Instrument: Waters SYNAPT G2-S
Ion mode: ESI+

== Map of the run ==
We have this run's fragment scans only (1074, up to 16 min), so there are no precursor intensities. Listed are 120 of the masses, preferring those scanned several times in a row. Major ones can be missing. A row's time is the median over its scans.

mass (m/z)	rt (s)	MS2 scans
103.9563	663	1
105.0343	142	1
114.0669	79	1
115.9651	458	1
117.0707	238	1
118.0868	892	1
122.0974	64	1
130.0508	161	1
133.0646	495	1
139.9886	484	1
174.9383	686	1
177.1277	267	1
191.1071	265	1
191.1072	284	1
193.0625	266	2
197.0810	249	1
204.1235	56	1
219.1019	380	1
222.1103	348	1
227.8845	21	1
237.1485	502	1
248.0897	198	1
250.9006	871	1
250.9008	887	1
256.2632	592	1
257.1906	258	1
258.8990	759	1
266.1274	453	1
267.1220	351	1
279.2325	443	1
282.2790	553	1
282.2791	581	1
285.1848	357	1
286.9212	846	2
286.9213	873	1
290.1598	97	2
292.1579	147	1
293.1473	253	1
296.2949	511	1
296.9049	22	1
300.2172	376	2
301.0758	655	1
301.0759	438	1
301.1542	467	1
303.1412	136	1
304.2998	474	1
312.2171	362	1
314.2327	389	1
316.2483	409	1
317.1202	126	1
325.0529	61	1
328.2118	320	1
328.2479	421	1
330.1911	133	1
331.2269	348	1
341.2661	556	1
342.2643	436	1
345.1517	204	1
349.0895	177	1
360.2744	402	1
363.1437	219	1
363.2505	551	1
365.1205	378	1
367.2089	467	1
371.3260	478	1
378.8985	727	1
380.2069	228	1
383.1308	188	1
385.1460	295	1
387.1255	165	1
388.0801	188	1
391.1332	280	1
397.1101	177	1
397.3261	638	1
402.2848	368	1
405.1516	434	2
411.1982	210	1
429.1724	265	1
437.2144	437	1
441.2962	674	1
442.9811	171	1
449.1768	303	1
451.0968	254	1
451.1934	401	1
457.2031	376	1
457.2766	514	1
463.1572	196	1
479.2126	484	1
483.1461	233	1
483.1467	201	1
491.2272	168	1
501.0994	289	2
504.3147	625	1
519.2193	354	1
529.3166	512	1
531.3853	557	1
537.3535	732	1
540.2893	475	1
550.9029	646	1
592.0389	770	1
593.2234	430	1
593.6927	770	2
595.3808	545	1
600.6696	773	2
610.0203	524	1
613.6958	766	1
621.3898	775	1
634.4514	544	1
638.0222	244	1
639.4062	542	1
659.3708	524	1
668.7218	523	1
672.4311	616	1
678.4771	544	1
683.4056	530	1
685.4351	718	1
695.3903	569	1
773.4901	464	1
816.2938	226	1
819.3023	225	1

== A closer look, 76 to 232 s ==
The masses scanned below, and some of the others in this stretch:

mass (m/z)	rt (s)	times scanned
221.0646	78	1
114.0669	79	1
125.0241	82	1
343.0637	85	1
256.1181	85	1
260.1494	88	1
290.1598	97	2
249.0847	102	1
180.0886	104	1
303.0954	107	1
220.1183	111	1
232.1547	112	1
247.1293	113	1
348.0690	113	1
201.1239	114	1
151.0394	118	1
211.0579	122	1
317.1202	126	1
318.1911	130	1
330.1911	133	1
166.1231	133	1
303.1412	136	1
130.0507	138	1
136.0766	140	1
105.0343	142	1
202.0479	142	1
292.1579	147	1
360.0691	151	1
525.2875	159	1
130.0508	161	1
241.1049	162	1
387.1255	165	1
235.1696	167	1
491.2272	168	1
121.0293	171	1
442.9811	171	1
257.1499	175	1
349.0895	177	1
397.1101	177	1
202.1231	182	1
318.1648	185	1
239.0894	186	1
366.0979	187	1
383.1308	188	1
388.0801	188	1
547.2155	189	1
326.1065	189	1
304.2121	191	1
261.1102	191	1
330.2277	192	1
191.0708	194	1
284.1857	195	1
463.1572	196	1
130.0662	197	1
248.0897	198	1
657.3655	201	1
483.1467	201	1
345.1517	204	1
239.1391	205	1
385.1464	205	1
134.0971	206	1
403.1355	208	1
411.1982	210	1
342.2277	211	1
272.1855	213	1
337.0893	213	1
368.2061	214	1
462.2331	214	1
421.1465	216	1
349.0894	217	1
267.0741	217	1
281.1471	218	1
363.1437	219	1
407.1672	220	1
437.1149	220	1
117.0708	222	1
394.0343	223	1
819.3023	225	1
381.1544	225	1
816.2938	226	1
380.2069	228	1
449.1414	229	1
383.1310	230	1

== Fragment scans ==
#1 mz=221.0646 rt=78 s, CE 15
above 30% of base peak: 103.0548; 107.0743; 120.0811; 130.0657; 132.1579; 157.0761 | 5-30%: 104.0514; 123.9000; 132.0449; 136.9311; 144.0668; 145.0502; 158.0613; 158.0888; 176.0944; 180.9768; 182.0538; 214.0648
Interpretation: Small ions: 103.0548 C8H7+.

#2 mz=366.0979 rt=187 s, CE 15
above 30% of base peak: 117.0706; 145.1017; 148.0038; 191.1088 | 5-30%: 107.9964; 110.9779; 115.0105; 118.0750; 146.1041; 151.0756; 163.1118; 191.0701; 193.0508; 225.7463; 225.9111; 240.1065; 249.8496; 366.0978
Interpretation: Small ions: 145.1017 C11H13+, 117.0706 C9H9+.

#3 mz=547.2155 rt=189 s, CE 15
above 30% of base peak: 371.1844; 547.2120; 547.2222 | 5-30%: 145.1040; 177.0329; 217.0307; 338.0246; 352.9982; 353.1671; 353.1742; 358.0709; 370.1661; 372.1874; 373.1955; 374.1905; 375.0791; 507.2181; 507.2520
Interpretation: Tentative composition C26H36NaO11+.
Assigned peaks:
217.0307: C6H10NaO7+
371.1844: C20H28NaO5+ (C6H8O6 lost)
547.2120: C26H36NaO11+ (precursor)

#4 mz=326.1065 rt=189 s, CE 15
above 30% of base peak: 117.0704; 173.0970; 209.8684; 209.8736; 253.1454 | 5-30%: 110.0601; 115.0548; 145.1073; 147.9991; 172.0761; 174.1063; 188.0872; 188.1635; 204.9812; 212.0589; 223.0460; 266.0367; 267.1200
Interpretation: Tentative composition C16H18FKN3O+. This ion alone may not settle the call.

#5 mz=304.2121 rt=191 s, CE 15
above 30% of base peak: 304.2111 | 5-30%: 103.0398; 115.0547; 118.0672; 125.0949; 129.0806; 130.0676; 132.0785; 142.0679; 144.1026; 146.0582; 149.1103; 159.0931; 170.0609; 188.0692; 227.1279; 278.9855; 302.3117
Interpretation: Tentative composition C15H30NO5+. This scan alone may not settle the call.

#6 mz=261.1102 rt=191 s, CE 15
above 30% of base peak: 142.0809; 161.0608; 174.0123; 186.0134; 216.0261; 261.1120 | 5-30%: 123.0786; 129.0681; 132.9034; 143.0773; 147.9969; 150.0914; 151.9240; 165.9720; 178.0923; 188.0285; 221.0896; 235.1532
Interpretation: Losses from the precursor: C5H8O4 to 129.0681.

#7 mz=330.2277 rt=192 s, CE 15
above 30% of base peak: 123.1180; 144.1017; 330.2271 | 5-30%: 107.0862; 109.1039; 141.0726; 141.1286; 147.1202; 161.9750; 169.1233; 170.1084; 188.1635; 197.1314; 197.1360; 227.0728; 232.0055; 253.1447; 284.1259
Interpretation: Tentative composition C17H32NO5+.

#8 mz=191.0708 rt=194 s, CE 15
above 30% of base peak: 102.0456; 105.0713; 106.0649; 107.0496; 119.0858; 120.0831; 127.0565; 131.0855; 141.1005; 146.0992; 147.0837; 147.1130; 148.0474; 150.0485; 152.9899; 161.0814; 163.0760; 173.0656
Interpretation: The ion is C11H11O3+. This scan alone may not settle the call. Some main peaks are unassigned, so the spectrum may be mixed.

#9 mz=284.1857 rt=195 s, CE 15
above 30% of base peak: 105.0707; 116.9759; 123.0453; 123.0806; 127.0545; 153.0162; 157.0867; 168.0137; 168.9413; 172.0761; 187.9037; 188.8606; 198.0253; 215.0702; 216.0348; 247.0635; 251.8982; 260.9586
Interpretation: Tentative composition C15H26NO4+. This scan alone may not settle the call. Some main peaks are unassigned, so the spectrum may be mixed.

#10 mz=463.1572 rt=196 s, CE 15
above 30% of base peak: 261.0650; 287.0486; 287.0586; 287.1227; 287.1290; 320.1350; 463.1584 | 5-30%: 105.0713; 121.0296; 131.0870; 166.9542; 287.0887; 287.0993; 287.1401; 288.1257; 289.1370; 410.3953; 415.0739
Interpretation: The ion is C21H28NaO10+. This scan alone may not settle the call.

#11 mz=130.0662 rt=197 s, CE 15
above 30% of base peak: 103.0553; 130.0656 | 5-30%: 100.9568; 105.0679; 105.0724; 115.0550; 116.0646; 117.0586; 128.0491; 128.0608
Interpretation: The ion is C9H8N+. Possibly formed in the source.

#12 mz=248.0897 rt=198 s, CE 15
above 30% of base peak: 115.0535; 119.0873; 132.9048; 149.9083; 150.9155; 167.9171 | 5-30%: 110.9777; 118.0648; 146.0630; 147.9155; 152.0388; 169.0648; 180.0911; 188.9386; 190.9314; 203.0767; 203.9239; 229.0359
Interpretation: Not annotated.

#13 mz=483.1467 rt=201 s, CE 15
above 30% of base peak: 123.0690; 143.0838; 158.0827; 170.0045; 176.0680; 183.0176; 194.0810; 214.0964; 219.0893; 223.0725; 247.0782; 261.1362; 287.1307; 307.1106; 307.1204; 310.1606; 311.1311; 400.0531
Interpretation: Tentative composition C20H28NaO12+. This scan alone may not settle the call. Some main peaks are unassigned, so the spectrum may be mixed.

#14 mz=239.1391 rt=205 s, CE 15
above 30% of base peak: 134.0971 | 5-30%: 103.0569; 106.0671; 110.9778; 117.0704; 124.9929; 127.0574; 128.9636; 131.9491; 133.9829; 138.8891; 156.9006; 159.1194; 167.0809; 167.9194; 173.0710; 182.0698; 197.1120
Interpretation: C12H19N2O3+; most likely C12H18N2O3 as [M+H]+. No structure assigned. Class: Carboxylic acids and derivatives. This scan alone may not settle the call.
Candidates for C12H18N2O3 [M+H]+, with the chance of each:
19% CC(=O)NC(CCCCn1cccc1)C(=O)O (in silico)
81% none of these
Assigned peaks:
117.0704: C9H9+ (C3H10N2O3 lost)
134.0971: C9H12N+ (C3H7NO3 lost)
167.0809: C8H11N2O2+ (C4H8O lost)
173.0710: C10H9N2O+

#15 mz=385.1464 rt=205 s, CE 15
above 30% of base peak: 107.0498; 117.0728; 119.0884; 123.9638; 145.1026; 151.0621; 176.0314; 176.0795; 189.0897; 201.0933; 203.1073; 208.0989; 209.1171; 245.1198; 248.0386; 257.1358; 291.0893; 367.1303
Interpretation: The ion is C16H26NaO9+. This scan alone may not settle the call.

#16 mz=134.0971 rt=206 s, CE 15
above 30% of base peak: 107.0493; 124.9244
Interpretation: The ion is C9H12N+. This scan alone may not settle the call. Some main peaks are unassigned, so the spectrum may be mixed.

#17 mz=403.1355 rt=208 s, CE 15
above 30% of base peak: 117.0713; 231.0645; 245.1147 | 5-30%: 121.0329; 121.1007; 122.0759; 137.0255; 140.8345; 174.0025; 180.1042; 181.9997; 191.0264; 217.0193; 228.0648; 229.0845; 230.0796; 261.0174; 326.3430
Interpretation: Tentative composition C19H24NaO8+. This scan alone may not settle the call.

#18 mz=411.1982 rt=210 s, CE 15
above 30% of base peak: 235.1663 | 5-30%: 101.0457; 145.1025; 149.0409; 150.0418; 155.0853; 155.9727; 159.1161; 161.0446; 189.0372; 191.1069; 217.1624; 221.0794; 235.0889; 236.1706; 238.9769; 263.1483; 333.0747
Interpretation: Losses from the precursor: C6H8O6 to 235.1663. Small ions: 145.1025 C11H13+.

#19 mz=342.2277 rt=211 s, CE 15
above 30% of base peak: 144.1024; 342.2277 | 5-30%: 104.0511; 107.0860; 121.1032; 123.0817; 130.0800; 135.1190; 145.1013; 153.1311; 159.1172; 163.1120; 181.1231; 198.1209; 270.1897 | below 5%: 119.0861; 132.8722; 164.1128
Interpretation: Tentative composition C18H32NO5+. This scan alone may not settle the call.

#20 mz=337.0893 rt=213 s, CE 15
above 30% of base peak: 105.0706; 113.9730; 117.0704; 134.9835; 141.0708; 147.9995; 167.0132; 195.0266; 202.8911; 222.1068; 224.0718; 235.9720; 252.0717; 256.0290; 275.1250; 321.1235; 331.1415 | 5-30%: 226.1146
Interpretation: Small ions: 141.0708 C11H9+, 117.0704 C9H9+, 105.0706 C8H9+.

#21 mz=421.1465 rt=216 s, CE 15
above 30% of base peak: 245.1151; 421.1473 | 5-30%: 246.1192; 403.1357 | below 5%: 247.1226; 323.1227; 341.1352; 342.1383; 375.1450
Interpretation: C19H26NaO9+; most likely C19H26O9 as [M+Na]+. No structure assigned.
Assigned peaks:
245.1151: C13H18NaO3+ (C6H8O6 lost)
403.1357: C19H24NaO8+ (H2O lost)
421.1473: C19H26NaO9+ (precursor)

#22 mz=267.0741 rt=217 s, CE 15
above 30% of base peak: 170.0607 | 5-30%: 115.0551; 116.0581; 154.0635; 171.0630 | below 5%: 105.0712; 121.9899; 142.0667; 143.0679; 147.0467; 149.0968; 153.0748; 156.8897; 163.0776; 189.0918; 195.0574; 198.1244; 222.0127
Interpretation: Tentative composition C13H12N2NaO3+. This scan alone may not settle the call.
Candidates for C13H12N2O3 [M+Na]+, with the chance of each:
11% 2-[3-(1H-indol-2-yl)prop-2-enoylamino]acetic acid, O=C(O)CNC(=O)C=Cc1cc2ccccc2[nH]1
4% Indolyl-3-acryloylglycine, O=C(O)CNC(=O)C=Cc1c[nH]c2ccccc12
85% none of these
Assigned peaks:
105.0712: C8H9+ (C5H3N2NaO3 lost)
115.0551: C9H7+ (C4H5N2NaO3 lost)
154.0635: C9H9NNa+ (C4H3NO3 lost)
170.0607: C11H8NO+ (C2H4NNaO2 lost)

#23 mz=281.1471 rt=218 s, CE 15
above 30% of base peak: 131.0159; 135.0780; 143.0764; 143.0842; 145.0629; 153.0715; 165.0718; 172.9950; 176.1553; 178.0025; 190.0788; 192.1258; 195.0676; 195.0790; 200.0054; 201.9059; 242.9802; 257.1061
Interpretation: Tentative composition C12H22N2NaO4+. This ion alone may not settle the call. Some main peaks are unassigned, so the spectrum may be mixed.

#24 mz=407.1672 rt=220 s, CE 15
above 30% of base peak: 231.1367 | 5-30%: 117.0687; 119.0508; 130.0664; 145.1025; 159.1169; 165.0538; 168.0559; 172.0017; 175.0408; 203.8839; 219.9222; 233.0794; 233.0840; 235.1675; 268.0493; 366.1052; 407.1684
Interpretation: Losses from the precursor: C6H8O6 to 231.1367. Small ions: 159.1169 C12H15+, 145.1025 C11H13+, 130.0664 C9H8N+.

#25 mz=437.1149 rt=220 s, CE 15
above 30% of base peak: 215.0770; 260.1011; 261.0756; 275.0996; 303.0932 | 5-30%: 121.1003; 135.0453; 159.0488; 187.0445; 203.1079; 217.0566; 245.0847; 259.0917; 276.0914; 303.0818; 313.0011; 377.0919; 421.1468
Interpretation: Losses from the precursor: C2H4O2 to 377.0919. Tentative formulas, best first: C14H21N4O12+ 0.14.

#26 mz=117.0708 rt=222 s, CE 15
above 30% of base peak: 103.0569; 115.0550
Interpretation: Tentative composition C9H9+. This scan alone may not settle the call.

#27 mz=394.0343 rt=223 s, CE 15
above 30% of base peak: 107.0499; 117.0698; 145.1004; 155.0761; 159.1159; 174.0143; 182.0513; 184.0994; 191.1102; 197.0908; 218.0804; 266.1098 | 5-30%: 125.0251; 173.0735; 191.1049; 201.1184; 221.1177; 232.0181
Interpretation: Small ions: 117.0698 C9H9+.

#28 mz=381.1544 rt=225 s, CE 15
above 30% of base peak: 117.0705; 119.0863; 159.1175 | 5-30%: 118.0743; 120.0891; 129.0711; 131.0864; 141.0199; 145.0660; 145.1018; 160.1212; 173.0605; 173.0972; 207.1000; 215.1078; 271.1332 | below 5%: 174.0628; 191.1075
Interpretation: C19H25O8+; most likely C19H24O8 as [M+H]+. No structure assigned.
Assigned peaks:
117.0705: C9H9+
119.0863: C9H11+
129.0711: C10H9+
131.0864: C10H11+
145.0660: C10H9O+
145.1018: C11H13+
159.1175: C12H15+
173.0605: C11H9O2+
173.0972: C12H13O+
191.1075: C12H15O2+ (C7H10O6 lost)
207.1000: C12H15O3+ (C7H10O5 lost)
215.1078: C14H15O2+ (C5H10O6 lost)
271.1332: C17H19O3+ (C2H6O5 lost)

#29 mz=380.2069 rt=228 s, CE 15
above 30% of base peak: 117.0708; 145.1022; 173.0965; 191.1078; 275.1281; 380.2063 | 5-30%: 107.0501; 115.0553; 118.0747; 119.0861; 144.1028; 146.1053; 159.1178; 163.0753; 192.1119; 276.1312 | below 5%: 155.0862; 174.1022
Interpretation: Tentative composition C20H30NO6+.
Assigned peaks:
107.0501: C7H7O+
115.0553: C9H7+
117.0708: C9H9+
119.0861: C9H11+
144.1028: C7H14NO2+
145.1022: C11H13+
159.1178: C12H15+
163.0753: C10H11O2+
173.0965: C12H13O+
191.1078: C12H15O2+ (C8H15NO4 lost)
275.1281: C16H19O4+ (C4H11NO2 lost)
380.2063: C20H30NO6+ (precursor)

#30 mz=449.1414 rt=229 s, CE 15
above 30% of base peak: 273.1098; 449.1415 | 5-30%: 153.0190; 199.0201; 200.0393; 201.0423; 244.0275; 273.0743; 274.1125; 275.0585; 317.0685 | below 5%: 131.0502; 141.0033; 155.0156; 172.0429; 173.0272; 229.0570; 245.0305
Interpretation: C20H26NaO10+; most likely C20H26O10 as [M+Na]+. No structure assigned.
Assigned peaks:
153.0190: C7H5O4+
199.0201: C6H8NaO6+
273.1098: C14H18NaO4+ (C6H8O6 lost)
449.1415: C20H26NaO10+ (precursor)

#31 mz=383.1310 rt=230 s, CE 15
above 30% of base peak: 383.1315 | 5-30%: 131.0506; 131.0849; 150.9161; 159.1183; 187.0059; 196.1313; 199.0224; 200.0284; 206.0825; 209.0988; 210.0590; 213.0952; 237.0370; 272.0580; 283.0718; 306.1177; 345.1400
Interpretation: Tentative composition C16H24NaO9+. This scan alone may not settle the call.

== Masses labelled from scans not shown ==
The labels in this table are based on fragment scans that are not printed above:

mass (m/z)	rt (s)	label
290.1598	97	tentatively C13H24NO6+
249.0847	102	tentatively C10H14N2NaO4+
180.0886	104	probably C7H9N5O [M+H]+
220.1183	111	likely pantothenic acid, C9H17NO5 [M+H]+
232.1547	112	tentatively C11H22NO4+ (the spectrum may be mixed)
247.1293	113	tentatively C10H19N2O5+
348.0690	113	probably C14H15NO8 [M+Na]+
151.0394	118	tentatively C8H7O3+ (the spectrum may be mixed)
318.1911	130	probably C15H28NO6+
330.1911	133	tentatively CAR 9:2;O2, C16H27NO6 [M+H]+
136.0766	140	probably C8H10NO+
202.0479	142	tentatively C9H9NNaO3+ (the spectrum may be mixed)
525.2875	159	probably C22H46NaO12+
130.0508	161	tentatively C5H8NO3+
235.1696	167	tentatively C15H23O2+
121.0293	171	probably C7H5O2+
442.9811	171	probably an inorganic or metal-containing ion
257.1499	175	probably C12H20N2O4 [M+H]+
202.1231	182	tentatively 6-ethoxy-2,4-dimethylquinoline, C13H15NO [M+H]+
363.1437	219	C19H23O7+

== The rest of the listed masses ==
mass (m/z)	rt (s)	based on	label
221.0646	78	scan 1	unknown
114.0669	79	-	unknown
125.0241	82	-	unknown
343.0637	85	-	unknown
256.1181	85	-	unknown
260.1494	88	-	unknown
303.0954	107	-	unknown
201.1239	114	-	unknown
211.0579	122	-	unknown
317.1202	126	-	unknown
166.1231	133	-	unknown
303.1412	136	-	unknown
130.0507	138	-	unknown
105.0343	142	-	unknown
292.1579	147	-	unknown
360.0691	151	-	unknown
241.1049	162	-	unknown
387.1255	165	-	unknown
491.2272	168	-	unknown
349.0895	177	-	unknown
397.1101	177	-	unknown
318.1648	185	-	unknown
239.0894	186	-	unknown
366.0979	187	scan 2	unknown
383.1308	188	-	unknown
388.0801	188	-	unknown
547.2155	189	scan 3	tentatively C26H36NaO11+
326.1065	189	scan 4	tentatively C16H18FKN3O+
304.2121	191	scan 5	tentatively C15H30NO5+
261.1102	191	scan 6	unknown
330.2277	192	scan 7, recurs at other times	tentatively C17H32NO5+ (perhaps background, or a peak's tail)
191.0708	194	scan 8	probably C11H11O3+ (the spectrum may be mixed)
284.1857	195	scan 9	tentatively C15H26NO4+ (the spectrum may be mixed)
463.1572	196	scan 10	probably C21H28NaO10+
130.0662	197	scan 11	probably C9H8N+
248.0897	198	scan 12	unknown
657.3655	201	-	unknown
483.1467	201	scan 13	tentatively C20H28NaO12+ (the spectrum may be mixed)
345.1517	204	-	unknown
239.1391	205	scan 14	probably C12H18N2O3 [M+H]+
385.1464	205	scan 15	probably C16H26NaO9+
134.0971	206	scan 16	probably C9H12N+ (the spectrum may be mixed)
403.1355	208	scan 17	tentatively C19H24NaO8+
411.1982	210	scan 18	unknown
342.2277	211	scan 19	tentatively C18H32NO5+
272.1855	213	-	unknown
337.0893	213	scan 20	unknown
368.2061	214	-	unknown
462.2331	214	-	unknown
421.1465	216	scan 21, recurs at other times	probably C19H26O9 [M+Na]+ (perhaps background, or a peak's tail)
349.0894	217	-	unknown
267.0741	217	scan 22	tentatively C13H12N2NaO3+
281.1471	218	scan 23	tentatively C12H22N2NaO4+ (the spectrum may be mixed)
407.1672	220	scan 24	unknown
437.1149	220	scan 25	unknown
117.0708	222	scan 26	tentatively C9H9+
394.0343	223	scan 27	unknown
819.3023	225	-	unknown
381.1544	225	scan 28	probably C19H24O8 [M+H]+
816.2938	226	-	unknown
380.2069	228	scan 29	tentatively C20H30NO6+
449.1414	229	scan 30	probably C20H26O10 [M+Na]+
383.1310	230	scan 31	tentatively C16H24NaO9+